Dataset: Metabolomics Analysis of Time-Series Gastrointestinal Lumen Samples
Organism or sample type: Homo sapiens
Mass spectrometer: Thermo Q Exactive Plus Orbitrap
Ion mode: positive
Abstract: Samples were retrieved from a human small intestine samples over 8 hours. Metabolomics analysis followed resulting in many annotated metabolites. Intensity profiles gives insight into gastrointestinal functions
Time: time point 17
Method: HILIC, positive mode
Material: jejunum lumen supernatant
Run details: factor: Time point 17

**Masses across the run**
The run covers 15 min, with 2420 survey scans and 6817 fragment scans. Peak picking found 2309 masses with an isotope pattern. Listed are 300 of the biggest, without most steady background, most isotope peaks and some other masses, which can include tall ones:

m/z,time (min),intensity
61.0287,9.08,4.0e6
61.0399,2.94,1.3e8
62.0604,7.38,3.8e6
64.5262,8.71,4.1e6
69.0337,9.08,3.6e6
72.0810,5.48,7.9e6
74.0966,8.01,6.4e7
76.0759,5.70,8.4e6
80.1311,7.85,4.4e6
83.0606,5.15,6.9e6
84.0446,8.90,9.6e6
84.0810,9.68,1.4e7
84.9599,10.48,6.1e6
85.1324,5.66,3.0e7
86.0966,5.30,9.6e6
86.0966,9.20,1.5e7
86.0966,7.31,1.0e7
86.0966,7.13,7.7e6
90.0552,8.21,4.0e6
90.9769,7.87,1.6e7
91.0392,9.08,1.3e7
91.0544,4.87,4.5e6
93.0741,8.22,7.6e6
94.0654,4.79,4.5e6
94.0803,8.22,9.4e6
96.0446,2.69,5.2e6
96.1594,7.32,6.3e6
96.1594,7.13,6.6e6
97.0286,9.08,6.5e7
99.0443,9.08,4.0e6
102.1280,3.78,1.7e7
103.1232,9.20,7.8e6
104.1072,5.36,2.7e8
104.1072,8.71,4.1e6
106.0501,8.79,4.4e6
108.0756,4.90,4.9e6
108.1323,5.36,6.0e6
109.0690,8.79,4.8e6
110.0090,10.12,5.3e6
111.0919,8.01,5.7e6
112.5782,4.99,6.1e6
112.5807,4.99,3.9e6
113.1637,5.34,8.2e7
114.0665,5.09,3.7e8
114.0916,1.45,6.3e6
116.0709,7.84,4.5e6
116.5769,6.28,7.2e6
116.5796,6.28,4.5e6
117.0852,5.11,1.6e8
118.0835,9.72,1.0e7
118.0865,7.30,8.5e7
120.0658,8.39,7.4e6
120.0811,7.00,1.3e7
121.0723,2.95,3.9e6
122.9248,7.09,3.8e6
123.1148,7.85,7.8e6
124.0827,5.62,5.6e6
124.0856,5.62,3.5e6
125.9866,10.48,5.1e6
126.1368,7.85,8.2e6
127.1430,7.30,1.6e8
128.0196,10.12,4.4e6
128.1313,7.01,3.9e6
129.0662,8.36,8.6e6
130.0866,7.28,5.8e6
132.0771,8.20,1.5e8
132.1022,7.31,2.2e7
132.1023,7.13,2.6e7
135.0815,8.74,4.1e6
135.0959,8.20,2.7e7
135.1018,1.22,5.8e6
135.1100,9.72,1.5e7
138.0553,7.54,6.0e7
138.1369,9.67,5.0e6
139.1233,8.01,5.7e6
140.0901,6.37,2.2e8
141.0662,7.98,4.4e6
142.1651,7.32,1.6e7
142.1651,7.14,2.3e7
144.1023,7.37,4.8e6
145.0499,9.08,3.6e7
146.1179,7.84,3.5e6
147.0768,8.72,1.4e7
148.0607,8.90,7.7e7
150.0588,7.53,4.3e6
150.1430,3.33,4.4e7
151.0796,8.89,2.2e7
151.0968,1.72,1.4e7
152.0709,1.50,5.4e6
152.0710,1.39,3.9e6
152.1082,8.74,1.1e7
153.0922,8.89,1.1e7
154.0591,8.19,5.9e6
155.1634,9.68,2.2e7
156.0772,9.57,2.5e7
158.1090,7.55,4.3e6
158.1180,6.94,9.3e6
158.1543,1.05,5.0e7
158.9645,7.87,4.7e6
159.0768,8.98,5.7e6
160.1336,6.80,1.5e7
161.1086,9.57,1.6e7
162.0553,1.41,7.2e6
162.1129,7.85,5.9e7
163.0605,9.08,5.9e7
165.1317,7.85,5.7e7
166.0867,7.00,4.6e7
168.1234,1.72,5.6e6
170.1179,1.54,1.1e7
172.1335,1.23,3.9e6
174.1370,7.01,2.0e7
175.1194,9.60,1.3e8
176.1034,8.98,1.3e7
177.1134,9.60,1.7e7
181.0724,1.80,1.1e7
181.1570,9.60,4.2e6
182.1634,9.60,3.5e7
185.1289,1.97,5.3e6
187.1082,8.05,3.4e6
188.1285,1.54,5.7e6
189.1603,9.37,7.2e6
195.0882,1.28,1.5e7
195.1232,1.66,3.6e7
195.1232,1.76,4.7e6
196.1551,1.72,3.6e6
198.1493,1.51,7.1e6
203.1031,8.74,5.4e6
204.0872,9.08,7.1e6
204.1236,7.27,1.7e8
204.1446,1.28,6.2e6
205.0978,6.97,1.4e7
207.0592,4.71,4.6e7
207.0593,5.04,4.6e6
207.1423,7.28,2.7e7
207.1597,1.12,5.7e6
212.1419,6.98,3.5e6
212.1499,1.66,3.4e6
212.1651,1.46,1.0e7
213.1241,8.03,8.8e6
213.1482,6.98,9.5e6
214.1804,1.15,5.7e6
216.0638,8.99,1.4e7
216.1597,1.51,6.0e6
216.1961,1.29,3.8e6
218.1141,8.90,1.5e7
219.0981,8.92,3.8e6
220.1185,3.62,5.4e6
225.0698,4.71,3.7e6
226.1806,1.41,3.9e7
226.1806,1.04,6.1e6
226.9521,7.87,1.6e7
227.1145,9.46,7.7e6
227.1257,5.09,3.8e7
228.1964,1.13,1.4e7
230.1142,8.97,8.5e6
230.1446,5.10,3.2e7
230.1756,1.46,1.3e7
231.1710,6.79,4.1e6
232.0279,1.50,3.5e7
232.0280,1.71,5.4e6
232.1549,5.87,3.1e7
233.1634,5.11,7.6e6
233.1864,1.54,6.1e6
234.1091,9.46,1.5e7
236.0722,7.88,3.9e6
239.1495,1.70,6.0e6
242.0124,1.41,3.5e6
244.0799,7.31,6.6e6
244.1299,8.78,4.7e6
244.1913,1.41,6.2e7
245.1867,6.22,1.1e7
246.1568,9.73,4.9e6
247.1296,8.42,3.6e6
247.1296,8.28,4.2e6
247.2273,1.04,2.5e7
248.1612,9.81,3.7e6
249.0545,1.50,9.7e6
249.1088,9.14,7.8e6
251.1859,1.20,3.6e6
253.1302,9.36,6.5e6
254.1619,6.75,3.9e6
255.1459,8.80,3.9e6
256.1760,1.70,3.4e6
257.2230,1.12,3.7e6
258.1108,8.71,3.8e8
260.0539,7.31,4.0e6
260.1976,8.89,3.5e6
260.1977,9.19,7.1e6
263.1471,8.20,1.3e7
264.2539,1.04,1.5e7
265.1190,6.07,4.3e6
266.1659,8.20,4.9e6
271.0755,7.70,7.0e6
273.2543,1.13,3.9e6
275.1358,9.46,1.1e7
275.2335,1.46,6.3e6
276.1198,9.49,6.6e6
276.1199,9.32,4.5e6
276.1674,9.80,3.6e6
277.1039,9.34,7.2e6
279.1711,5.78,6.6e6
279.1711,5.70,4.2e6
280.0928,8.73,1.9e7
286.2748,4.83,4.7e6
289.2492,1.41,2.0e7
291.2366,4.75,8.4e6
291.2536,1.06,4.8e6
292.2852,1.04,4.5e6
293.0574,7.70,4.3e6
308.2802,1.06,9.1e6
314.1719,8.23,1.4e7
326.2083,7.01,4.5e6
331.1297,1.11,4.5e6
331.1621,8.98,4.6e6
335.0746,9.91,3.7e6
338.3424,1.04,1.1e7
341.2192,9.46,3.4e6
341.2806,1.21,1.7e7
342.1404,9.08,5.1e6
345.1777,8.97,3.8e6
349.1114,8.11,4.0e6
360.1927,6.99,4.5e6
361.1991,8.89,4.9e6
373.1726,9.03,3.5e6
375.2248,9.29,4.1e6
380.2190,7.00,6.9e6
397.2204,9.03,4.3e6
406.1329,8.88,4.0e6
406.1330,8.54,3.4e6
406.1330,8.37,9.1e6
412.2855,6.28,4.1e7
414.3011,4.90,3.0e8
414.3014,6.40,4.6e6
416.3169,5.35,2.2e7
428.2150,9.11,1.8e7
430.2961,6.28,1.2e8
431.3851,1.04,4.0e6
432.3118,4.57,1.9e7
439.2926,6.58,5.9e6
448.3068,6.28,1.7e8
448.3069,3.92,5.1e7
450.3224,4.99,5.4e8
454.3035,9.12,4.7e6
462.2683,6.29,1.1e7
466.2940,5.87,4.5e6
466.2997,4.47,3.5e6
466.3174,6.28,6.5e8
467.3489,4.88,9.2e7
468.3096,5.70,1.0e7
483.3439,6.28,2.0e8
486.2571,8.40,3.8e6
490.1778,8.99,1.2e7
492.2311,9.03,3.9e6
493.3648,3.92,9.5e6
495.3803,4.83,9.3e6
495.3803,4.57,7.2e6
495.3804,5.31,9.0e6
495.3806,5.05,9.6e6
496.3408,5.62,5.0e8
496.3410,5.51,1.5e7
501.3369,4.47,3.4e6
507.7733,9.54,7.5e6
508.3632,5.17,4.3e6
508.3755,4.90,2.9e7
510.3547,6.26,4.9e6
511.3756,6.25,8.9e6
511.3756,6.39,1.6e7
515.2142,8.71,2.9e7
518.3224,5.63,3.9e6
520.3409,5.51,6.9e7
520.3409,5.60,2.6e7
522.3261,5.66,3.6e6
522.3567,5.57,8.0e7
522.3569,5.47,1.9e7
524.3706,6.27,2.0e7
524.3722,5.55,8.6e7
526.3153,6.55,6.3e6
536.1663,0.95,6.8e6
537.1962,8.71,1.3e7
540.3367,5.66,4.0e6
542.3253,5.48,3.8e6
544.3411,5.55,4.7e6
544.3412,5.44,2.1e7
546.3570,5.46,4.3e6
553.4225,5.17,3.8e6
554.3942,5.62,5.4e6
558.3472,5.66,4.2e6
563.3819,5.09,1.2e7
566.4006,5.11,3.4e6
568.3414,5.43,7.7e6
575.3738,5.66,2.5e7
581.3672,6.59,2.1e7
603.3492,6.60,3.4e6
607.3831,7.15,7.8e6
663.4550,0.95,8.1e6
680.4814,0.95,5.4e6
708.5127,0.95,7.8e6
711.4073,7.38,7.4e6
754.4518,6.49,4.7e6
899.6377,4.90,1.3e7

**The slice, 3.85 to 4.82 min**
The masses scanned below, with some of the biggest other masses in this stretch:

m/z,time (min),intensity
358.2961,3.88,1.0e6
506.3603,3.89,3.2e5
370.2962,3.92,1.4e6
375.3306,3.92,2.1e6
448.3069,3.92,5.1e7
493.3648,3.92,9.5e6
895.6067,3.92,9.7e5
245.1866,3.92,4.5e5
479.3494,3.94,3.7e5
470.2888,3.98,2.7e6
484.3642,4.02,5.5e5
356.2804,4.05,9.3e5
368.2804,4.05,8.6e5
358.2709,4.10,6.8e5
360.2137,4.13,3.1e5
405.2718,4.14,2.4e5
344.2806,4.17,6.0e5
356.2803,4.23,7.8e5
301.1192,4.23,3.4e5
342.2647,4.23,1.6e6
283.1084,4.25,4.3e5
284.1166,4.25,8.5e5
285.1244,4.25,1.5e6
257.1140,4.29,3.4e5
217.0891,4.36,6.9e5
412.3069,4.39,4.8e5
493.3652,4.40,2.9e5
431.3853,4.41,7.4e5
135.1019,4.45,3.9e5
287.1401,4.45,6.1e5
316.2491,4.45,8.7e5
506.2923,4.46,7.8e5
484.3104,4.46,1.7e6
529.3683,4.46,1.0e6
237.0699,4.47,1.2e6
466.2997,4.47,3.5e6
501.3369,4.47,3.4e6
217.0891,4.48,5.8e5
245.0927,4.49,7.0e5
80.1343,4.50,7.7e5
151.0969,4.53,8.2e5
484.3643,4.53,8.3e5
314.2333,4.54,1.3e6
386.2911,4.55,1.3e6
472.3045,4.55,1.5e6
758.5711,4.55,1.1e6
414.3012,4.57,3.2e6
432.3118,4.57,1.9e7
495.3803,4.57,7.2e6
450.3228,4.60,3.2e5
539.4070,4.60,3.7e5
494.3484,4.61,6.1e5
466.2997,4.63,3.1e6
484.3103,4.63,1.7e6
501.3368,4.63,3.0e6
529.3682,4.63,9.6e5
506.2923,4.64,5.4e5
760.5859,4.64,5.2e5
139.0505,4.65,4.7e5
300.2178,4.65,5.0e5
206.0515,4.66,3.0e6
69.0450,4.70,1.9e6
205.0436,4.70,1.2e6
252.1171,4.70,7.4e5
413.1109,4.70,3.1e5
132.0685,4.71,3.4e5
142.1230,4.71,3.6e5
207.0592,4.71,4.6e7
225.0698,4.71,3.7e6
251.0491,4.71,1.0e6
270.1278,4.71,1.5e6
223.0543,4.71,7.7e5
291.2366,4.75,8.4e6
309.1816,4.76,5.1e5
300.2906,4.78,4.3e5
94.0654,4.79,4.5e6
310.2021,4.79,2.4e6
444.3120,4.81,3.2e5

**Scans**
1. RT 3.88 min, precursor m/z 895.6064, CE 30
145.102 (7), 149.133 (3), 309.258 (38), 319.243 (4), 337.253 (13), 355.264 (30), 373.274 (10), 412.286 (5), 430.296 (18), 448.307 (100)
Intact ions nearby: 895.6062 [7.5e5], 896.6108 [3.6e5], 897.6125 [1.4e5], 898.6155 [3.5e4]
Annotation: Fragment formulas: 448.307 C26H42NO5+, 355.264 C24H35O2+, 309.258 C23H33+. Tentative composition C52H83N2O10+. Likely class: Steroids and steroid derivatives.

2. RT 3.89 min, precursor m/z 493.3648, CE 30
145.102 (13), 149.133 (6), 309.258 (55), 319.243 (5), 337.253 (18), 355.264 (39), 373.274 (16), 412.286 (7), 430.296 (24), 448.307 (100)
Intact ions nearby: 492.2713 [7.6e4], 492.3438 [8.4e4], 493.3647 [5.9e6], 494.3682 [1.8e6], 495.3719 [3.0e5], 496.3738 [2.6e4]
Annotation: Losses from the precursor: C2H7N to 448.307. Assigned ions: 448.307 C26H42NO5+, 430.296 C26H40NO4+, 373.274 C24H37O3+. Ion C28H49N2O5+, likely [M+NH4]+ of C28H45NO5; structure open.

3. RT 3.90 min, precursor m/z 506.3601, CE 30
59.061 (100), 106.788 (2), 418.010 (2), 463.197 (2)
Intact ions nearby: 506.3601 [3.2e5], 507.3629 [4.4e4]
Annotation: Tentative composition C28H48N3O5+. This ion alone may not settle the call.

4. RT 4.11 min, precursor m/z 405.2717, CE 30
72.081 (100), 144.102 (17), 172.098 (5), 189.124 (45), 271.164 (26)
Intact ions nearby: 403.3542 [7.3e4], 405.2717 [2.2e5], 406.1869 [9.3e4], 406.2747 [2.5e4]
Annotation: Formula candidates: C18H37N4O6+, score 0.59. Top candidate: [M+H]+ of C18H36N4O6. If C18H37N4O6+: fragment formulas: 189.124 C8H17N2O3+, 144.102 C7H14NO2+, 72.081 C4H10N+.

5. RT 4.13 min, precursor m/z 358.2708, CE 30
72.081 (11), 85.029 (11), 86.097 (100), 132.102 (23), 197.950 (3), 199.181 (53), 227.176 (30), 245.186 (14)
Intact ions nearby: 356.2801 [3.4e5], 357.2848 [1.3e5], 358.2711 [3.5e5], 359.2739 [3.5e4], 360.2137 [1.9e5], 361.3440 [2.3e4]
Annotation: Ion C18H36N3O4+, likely [M+H]+ of C18H35N3O4; structure open.
Ranked candidates for C18H35N3O4 [M+H]+:
- Leu-leu-leu, CC(C)CC(N)C(=O)NC(CC(C)C)C(=O)NC(CC(C)C)C(=O)O, p=0.15
- Ile-Ile-Ile, CCC(C)C(N)C(=O)NC(C(=O)NC(C(=O)O)C(C)CC)C(C)CC, p=0.04
- something else, p=0.81

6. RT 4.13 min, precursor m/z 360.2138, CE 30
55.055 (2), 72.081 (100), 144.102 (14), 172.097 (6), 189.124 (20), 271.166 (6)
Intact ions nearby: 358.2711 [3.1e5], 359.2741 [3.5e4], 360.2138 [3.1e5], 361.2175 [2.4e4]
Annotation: Assigned ions: 271.166 C13H23N2O4+, 189.124 C8H17N2O3+, 172.097 C8H14NO3+, 144.102 C7H14NO2+, 72.081 C4H10N+. Tentative composition C16H30N3O6+.

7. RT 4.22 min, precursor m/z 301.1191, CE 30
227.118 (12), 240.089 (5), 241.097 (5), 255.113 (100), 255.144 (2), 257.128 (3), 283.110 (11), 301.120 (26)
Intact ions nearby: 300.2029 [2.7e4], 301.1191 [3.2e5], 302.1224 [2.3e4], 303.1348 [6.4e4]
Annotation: Losses from the precursor: H2O to 283.110, CH2O2 to 255.113, C2H2O3 to 227.118. Ion C16H17N2O4+, likely [M+H]+ of C16H16N2O4; structure open.
Ranked candidates for C16H16N2O4 [M+H]+:
- C=CC1=C(C)C(=CC2=C(C)C(=CCC(=O)O)C(=O)N2)NC1=O (in silico), p=0.05
- C=CC1=C(C)C(=O)NC1=CC1=C(C)C(=CCC(=O)O)C(=O)N1 (in silico), p=0.05
- something else, p=0.90

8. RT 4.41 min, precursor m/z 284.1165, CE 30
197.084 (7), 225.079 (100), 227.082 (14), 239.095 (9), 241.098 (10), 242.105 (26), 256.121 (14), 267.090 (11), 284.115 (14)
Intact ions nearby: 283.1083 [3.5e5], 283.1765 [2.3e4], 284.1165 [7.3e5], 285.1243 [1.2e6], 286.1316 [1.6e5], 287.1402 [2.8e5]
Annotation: Losses from the precursor: NH3 to 267.090, CO to 256.121, C2H2O to 242.105. Ion C14H14N5O2+, likely [M+H]+ of C14H13N5O2; structure open.

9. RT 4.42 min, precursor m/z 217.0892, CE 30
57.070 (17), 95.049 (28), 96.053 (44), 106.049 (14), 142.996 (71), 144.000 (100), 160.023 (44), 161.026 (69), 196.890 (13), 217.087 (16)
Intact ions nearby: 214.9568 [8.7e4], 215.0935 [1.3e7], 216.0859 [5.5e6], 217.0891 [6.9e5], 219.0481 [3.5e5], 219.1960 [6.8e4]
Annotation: Likely magnesium adduct ion: MgC4H16N3O4Na+.

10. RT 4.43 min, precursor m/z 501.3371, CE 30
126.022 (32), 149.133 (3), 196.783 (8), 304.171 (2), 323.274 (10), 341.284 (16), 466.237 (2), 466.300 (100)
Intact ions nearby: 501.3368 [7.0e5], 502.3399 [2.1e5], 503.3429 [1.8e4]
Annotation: Losses from the precursor: H2O + NH3 to 466.300. Assigned ions: 466.300 C26H44NO4S+, 323.274 C24H35+, 126.022 C2H8NO3S+. Tentatively Taurolithocholic acid, CC(CCC(=O)NCCS(=O)(=O)O)C1CCC2C3CCC4CC(O)CCC4(C)C3CCC12C (C26H45NO5S, [M+NH4]+). Likely class: Steroids and steroid derivatives.
Ranked candidates for C26H45NO5S [M+NH4]+:
- Taurolithocholic acid, CC(CCC(=O)NCCS(=O)(=O)O)C1CCC2C3CCC4CC(O)CCC4(C)C3CCC12C, p=0.59
- something else, p=0.41

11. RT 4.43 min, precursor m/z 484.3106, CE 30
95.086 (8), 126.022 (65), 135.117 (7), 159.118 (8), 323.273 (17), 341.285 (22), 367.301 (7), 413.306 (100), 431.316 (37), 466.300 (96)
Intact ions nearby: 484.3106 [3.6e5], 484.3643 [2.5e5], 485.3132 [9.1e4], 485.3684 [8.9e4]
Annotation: Comes out with scan 10, and the two masses fit one molecule, C26H45NO5S, as [M+NH4]+ there and [M+H]+ here. So this ion is probably C26H46NO5S+.

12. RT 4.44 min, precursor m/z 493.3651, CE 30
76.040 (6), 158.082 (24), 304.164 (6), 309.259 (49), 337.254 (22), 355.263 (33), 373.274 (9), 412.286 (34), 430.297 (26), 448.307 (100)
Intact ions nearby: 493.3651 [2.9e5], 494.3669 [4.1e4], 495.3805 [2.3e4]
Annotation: Losses from the precursor: C2H7N to 448.307. Fragment formulas: 448.307 C26H42NO5+, 430.297 C26H40NO4+, 412.286 C26H38NO3+, 373.274 C24H37O3+, 158.082 C7H12NO3+, 76.040 C2H6NO2+. Ion C28H49N2O5+, likely [M+NH4]+ of C28H45NO5; structure open.

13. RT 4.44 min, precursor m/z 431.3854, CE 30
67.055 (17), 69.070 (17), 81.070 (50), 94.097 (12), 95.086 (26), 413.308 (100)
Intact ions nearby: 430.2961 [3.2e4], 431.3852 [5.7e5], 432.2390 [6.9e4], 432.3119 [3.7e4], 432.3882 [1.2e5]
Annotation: Tentative composition C24H51N2O4+. A better scan would help confirm this. Much of the strong signal is not assigned to this ion.

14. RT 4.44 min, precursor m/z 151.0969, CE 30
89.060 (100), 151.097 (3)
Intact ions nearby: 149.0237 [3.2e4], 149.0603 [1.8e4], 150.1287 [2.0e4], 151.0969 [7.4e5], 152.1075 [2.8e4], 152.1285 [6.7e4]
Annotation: Likely Triethylene glycol, OCCOCCOCCO (C6H14O4, [M+H]+). A better scan would help confirm this.
Ranked candidates for C6H14O4 [M+H]+:
- Triethylene glycol, OCCOCCOCCO, p=0.74
- something else, p=0.26

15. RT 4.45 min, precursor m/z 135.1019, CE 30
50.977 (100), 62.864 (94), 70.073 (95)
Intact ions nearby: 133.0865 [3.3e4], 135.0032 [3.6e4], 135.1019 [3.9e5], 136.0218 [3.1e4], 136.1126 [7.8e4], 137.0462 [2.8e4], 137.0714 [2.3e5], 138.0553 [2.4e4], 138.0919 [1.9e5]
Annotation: Ion formula C6H15O3+; adduct and structure open. A better scan would help confirm this. Much of the strong signal is not assigned to this ion.

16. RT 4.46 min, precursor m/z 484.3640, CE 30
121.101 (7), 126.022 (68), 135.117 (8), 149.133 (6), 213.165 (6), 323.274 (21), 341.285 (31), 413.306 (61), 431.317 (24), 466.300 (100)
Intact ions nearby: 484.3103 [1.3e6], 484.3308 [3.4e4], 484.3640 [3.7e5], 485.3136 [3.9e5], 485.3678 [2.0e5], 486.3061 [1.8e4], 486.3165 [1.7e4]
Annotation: Peaks explained: 413.306 C27H41O3+, 341.285 C24H37O+. Tentative composition C27H50NO6+. Much of the strong signal is not assigned to this ion. The spectrum may be mixed.

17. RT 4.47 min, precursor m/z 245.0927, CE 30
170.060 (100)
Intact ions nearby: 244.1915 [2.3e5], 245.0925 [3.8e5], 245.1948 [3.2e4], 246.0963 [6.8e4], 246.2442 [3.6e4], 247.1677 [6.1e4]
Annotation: Losses from the precursor: C2H5NO2 to 170.060. Tentative composition C13H13N2O3+.

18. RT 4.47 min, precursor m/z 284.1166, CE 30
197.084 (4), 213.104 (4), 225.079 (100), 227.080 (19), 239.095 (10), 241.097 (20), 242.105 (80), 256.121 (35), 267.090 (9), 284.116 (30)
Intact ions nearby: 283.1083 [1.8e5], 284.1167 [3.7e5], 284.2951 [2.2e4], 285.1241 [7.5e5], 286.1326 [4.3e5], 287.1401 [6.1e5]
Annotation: Losses from the precursor: CO to 256.121, C2H2O to 242.105. Ion C14H14N5O2+, likely [M+H]+ of C14H13N5O2; structure open.

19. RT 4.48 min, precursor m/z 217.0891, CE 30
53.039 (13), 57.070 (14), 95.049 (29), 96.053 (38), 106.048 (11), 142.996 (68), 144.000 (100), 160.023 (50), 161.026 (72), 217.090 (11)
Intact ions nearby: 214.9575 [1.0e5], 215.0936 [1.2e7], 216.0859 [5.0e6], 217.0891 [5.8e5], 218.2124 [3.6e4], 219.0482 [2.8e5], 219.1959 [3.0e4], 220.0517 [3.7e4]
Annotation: Likely magnesium adduct ion: MgC4H16N3O4Na+.

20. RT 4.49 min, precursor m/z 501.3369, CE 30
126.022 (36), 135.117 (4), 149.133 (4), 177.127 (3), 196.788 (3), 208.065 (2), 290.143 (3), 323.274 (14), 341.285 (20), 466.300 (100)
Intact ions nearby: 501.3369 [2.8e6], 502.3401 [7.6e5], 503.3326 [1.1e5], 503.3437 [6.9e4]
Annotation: Losses from the precursor: H2O + NH3 to 466.300. Assigned ions: 466.300 C26H44NO4S+, 341.285 C24H37O+, 126.022 C2H8NO3S+. Tentatively Taurolithocholic acid, CC(CCC(=O)NCCS(=O)(=O)O)C1CCC2C3CCC4CC(O)CCC4(C)C3CCC12C (C26H45NO5S, [M+NH4]+).
Ranked candidates for C26H45NO5S [M+NH4]+:
- Taurolithocholic acid, CC(CCC(=O)NCCS(=O)(=O)O)C1CCC2C3CCC4CC(O)CCC4(C)C3CCC12C, p=0.59
- something else, p=0.41

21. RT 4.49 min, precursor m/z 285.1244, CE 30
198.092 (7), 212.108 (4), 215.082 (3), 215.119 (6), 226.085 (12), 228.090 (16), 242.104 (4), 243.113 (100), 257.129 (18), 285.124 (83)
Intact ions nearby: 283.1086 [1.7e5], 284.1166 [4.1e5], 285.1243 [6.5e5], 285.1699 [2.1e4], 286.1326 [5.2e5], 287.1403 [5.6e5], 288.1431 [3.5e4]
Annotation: Losses from the precursor: CO to 257.129, C2H2O to 243.113. Fragments: 257.129 C15H17N2O2+, 243.113 C14H15N2O2+, 215.119 C13H15N2O+, 212.108 C14H14NO+, 198.092 C13H12NO+. Ion C16H17N2O3+, likely [M+H]+ of C16H16N2O3; structure open.

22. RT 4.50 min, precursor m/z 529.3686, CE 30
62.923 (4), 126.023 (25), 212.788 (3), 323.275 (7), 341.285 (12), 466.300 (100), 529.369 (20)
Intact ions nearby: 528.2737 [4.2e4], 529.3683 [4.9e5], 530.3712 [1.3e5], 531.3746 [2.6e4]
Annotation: Peaks explained: 466.300 C26H44NO4S+, 126.023 C2H8NO3S+. Ion C28H53N2O5S+, likely [M+NH4]+ of C28H49NO5S; structure open. Likely class: Steroids and steroid derivatives.
Ranked candidates for C28H49NO5S [M+NH4]+:
- CCOC1CCC2(C)C(CCC3C2CCC2(C)C(C(C)CCC(=O)NCCS(=O)(=O)O)CCC32)C1 (in silico), p=0.22
- something else, p=0.78

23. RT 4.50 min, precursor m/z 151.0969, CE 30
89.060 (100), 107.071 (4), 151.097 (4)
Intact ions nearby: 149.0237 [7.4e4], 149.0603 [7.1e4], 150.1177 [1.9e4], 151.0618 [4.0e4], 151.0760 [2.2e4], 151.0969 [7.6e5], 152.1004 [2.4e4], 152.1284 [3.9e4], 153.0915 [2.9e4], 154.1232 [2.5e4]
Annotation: Likely Triethylene glycol, OCCOCCOCCO (C6H14O4, [M+H]+).
Ranked candidates for C6H14O4 [M+H]+:
- Triethylene glycol, OCCOCCOCCO, p=0.81
- something else, p=0.19

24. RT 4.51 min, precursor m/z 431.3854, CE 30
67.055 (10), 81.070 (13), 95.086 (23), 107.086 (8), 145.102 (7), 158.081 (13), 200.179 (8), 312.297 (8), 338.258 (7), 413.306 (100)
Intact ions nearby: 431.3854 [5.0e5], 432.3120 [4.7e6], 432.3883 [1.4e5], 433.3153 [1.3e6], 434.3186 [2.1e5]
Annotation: Low-mass fragments fit 158.081 C7H12NO3+, 107.086 C8H11+, 95.086 C7H11+, 81.070 C6H9+, 67.055 C5H7+.

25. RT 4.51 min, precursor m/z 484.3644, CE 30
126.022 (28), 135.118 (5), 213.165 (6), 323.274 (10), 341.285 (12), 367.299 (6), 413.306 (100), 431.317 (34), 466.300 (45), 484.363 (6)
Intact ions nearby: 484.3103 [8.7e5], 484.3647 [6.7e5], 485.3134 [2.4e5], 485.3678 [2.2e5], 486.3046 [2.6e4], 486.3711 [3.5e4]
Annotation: Assigned ions: 431.317 C27H43O4+, 413.306 C27H41O3+, 341.285 C24H37O+. Tentative composition C27H50NO6+. Likely class: Steroids and steroid derivatives. The spectrum may be mixed.
Ranked candidates for C27H46O6 [M+NH4]+:
- CC(CCC(O)C(C)C(=O)O)C1CCC2C3C(O)CC4CC(O)CCC4(C)C3CC(O)C12C, p=0.15
- something else, p=0.85

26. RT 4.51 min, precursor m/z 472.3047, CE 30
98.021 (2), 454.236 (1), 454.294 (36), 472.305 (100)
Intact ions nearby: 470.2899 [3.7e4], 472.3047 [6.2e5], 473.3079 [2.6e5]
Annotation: Losses from the precursor: H2O to 454.294. Assigned product ions: 454.294 C26H41NNaO4+, 98.021 C2H5NNaO2+. [M+Na]+ of C26H43NO5; a weak lead is Glycoursodeoxycholic acid, CC(CCC(=O)NCC(=O)O)C1CCC2C3C(O)CC4CC(O)CCC4(C)C3CCC12C or something close to it. Likely class: Steroids and steroid derivatives.
Ranked candidates for C26H43NO5 [M+Na]+:
- Glycoursodeoxycholic acid, CC(CCC(=O)NCC(=O)O)C1CCC2C3C(O)CC4CC(O)CCC4(C)C3CCC12C, p=0.24
- glycodeoxycholic acid, CC(CCC(=O)NCC(=O)O)C1CCC2C3CCC4CC(O)CCC4(C)C3CC(O)C12C, p=0.10
- Glycohyodeoxycholic acid, CC(CCC(=O)NCC(=O)O)C1CCC2C3CC(O)C4CC(O)CCC4(C)C3CCC12C, p=0.06
- something else, p=0.60

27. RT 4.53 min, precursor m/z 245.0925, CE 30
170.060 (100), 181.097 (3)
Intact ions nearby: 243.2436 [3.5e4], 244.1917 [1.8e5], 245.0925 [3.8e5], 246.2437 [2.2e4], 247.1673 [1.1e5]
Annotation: Losses from the precursor: C2H5NO2 to 170.060. Ion C13H13N2O3+, likely [M+H]+ of C13H12N2O3; structure open. Likely class: Carboxylic acids and derivatives.
Ranked candidates for C13H12N2O3 [M+H]+:
- Indolyl-3-acryloylglycine, O=C(O)CNC(=O)C=Cc1c[nH]c2ccccc12, p=0.16
- 2-[3-(1H-indol-2-yl)prop-2-enoylamino]acetic acid, O=C(O)CNC(=O)C=Cc1cc2ccccc2[nH]1, p=0.15
- 2-[(4-pyrrol-1-ylbenzoyl)amino]acetic acid, O=C(O)CNC(=O)c1ccc(-n2cccc2)cc1, p=0.03
- something else, p=0.66

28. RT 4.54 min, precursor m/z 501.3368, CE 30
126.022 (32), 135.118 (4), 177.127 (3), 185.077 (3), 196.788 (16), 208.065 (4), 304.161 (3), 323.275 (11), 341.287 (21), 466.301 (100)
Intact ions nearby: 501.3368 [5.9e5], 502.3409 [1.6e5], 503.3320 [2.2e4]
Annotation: Assigned product ions: 466.301 C26H44NO4S+, 341.287 C21H41OS+, 323.275 C24H35+, 126.022 C2H8NO3S+. Tentatively Taurolithocholic acid, CC(CCC(=O)NCCS(=O)(=O)O)C1CCC2C3CCC4CC(O)CCC4(C)C3CCC12C (C26H45NO5S, [M+NH4]+). Likely class: Steroids and steroid derivatives.
Ranked candidates for C26H45NO5S [M+NH4]+:
- Taurolithocholic acid, CC(CCC(=O)NCCS(=O)(=O)O)C1CCC2C3CCC4CC(O)CCC4(C)C3CCC12C, p=0.59
- something else, p=0.41

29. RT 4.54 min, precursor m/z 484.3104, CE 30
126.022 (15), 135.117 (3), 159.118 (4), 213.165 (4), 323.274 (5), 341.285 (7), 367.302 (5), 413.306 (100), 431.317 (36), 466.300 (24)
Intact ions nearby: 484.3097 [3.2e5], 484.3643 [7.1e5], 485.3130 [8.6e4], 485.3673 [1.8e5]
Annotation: Elutes with scan 10, and the two masses fit one molecule, C26H45NO5S, as [M+NH4]+ there and [M+H]+ here. That would make the ion C26H46NO5S+.

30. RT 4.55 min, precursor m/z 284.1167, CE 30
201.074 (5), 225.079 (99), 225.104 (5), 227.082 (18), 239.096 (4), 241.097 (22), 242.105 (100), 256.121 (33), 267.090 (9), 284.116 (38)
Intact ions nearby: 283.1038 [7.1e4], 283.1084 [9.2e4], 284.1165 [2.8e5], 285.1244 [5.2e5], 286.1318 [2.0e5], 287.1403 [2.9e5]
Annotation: Losses from the precursor: CO to 256.121, C2H2O to 242.105. Ion C14H14N5O2+, likely [M+H]+ of C14H13N5O2; structure open.

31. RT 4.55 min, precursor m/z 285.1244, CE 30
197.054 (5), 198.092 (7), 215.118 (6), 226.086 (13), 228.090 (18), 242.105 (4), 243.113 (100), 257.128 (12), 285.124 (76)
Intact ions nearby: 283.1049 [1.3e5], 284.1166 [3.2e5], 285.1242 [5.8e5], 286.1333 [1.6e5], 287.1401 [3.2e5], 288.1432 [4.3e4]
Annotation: Losses from the precursor: C2H2O to 243.113. Assigned ions: 243.113 C14H15N2O2+, 198.092 C13H12NO+. Ion C16H17N2O3+, likely [M+H]+ of C16H16N2O3; structure open.

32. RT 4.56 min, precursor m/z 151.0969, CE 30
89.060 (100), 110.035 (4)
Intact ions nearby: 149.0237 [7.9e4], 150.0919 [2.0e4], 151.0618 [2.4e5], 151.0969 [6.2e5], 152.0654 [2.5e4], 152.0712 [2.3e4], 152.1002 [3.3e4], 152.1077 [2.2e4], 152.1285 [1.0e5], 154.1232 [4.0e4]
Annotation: Ion C6H15O4+, likely [M+H]+ of C6H14O4; structure open.
Ranked candidates for C6H14O4 [M+H]+:
- Triethylene glycol, OCCOCCOCCO, p=0.39
- something else, p=0.61

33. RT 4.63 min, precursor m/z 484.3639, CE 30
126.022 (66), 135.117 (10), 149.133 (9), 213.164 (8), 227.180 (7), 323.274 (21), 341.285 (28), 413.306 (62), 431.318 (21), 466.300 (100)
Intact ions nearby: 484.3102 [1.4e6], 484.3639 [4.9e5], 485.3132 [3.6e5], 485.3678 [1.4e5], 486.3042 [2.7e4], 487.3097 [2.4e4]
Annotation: Fragments: 413.306 C27H41O3+, 341.285 C24H37O+, 323.274 C24H35+, 135.117 C10H15+. Tentative composition C27H50NO6+. Much of the strong signal is not assigned to this ion. The spectrum may be mixed.

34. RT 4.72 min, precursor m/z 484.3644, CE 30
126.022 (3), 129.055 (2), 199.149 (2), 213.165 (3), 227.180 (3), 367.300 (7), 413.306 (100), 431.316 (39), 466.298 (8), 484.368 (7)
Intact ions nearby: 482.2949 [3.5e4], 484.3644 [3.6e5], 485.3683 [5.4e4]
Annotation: Assigned ions: 431.316 C27H43O4+, 413.306 C27H41O3+, 367.300 C26H39O+. Ion C27H50NO6+, likely [M+NH4]+ of C27H46O6; structure open. Likely class: Steroids and steroid derivatives.
Ranked candidates for C27H46O6 [M+NH4]+:
- CC(CCC(O)C(C)C(=O)O)C1CCC2C3C(O)CC4CC(O)CCC4(C)C3CC(O)C12C, p=0.24
- CC(CCCC(CO)C(=O)O)C1CCC2C3C(O)CC4CC(O)CCC4(C)C3CC(O)C12C, p=0.13
- CC(CC(O)CC(C)C1CCC2C3C(O)CC4CC(O)CCC4(C)C3CC(O)C12C)C(=O)O, p=0.04
- CC(CCCC(C)C1CCC2C3C(O)CC4CC(O)C(O)CC4(C)C3CC(O)C12C)C(=O)O, p=0.03
- something else, p=0.56

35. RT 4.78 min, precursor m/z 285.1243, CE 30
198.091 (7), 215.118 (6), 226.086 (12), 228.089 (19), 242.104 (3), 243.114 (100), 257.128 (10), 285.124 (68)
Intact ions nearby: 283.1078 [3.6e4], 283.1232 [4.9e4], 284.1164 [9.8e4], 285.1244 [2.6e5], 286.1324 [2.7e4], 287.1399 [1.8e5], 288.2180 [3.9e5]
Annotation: Assigned ions: 257.128 C15H17N2O2+, 243.114 C14H15N2O2+, 215.118 C13H15N2O+, 198.091 C13H12NO+. Ion C16H17N2O3+, likely [M+H]+ of C16H16N2O3; structure open.

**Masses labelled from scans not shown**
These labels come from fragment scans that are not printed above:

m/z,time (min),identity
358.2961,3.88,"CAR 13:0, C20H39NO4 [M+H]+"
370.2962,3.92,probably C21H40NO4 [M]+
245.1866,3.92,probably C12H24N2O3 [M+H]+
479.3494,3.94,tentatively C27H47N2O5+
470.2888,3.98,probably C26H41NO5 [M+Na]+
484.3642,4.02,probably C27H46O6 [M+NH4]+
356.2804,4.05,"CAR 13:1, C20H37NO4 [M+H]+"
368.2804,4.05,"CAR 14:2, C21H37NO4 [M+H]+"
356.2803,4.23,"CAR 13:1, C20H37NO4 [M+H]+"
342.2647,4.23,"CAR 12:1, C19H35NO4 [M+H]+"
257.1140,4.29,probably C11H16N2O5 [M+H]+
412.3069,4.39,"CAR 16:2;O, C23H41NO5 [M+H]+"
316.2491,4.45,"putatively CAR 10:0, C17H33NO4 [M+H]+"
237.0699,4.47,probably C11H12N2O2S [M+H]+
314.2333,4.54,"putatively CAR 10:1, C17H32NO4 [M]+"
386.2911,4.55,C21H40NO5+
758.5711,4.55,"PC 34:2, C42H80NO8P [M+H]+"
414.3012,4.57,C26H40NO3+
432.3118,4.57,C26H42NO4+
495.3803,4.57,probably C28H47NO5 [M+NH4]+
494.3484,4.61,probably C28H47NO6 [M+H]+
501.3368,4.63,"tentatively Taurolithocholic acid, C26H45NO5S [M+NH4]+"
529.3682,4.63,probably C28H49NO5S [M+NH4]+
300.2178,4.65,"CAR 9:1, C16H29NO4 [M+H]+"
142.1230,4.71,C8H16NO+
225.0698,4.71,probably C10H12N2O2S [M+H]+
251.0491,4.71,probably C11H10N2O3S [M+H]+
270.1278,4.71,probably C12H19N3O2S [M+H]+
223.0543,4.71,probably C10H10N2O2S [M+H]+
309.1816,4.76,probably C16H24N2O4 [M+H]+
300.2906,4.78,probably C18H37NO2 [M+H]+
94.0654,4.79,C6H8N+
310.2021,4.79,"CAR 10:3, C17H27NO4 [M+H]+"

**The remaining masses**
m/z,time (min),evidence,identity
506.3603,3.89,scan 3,tentatively C28H48N3O5+
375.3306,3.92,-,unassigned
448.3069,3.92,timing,probably [M+H]+ of the molecule that gives 470.2888 (C26H41NO5)
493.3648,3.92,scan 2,probably C28H45NO5 [M+NH4]+
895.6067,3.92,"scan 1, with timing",probably [2M+H]+ of the molecule that gives 470.2888 (C26H41NO5)
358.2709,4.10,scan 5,probably C18H35N3O4 [M+H]+
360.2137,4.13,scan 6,tentatively C16H30N3O6+
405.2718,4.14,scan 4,unassigned
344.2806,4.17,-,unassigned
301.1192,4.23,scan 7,probably C16H16N2O4 [M+H]+
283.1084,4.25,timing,probably [M+H-H2O]+ of the molecule that gives 301.1192 (C16H16N2O4)
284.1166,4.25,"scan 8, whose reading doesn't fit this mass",unassigned
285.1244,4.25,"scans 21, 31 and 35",probably C16H16N2O3 [M+H]+
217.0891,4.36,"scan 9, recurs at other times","probably a magnesium adduct ion (perhaps background, or a peak's tail)"
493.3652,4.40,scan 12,probably C28H45NO5 [M+NH4]+
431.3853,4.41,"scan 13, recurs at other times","tentatively C24H51N2O4+ (the spectrum may be mixed) (perhaps background, or a peak's tail)"
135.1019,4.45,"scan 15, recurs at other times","probably C6H15O3+ (the spectrum may be mixed) (perhaps background, or a peak's tail)"
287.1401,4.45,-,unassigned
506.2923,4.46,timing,probably [M+Na]+ of the molecule that gives 501.3369 (tentatively Taurolithocholic acid)
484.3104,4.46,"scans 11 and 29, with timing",probably [M+H]+ of the molecule that gives 501.3369 (tentatively Taurolithocholic acid)
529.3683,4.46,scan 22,probably C28H49NO5S [M+NH4]+
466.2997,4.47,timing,probably [M+H-H2O]+ of the molecule that gives 501.3369 (tentatively Taurolithocholic acid)
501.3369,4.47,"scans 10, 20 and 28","tentatively Taurolithocholic acid, C26H45NO5S [M+NH4]+"
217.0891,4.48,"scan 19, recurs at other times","probably a magnesium adduct ion (perhaps background, or a peak's tail)"
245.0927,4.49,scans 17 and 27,probably C13H12N2O3 [M+H]+
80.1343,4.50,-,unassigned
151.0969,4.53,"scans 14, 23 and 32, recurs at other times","likely Triethylene glycol, C6H14O4 [M+H]+, usually a lab contaminant (perhaps background, or a peak's tail)"
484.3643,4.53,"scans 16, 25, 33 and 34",probably C27H46O6 [M+NH4]+
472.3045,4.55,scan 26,"tentatively Glycoursodeoxycholic acid or an isomer, C26H43NO5 [M+Na]+"
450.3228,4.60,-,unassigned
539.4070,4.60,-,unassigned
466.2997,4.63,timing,probably [M+H-H2O]+ of the molecule that gives 501.3368 (tentatively Taurolithocholic acid)
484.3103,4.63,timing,probably [M+H]+ of the molecule that gives 501.3368 (tentatively Taurolithocholic acid)
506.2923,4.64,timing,probably [M+Na]+ of the molecule that gives 501.3368 (tentatively Taurolithocholic acid)
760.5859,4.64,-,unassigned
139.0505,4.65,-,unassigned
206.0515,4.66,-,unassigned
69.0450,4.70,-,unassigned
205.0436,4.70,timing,probably [M+H-H2O]+ of the molecule that gives 223.0543 (C10H10N2O2S)
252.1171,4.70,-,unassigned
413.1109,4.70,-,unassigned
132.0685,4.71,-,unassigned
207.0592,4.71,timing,probably [M+H-H2O]+ of the molecule that gives 225.0698 (C10H12N2O2S)
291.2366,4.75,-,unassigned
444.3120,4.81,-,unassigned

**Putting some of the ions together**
- At 3.98 min, 3 masses probably come from one molecule, C26H41NO5: 470.2888 [M+Na]+, 448.3069 [M+H]+ and 895.6067 [2M+H]+.
- At 4.23 min, 2 masses probably come from one molecule, C16H16N2O4: 301.1192 [M+H]+ and 283.1084 [M+H-H2O]+.
- At 4.47 min, 4 masses probably come from one molecule, tentatively Taurolithocholic acid (C26H45NO5S): 501.3369 [M+NH4]+, 484.3104 [M+H]+, 506.2923 [M+Na]+ and 466.2997 [M+H-H2O]+.
- At 4.63 min, 4 masses probably come from one molecule, tentatively Taurolithocholic acid (C26H45NO5S): 501.3368 [M+NH4]+, 484.3103 [M+H]+, 506.2923 [M+Na]+ and 466.2997 [M+H-H2O]+.
- At 4.71 min, 2 masses probably come from one molecule, C10H12N2O2S: 225.0698 [M+H]+ and 207.0592 [M+H-H2O]+.
- At 4.71 min, 2 masses probably come from one molecule, C10H10N2O2S: 223.0543 [M+H]+ and 205.0436 [M+H-H2O]+.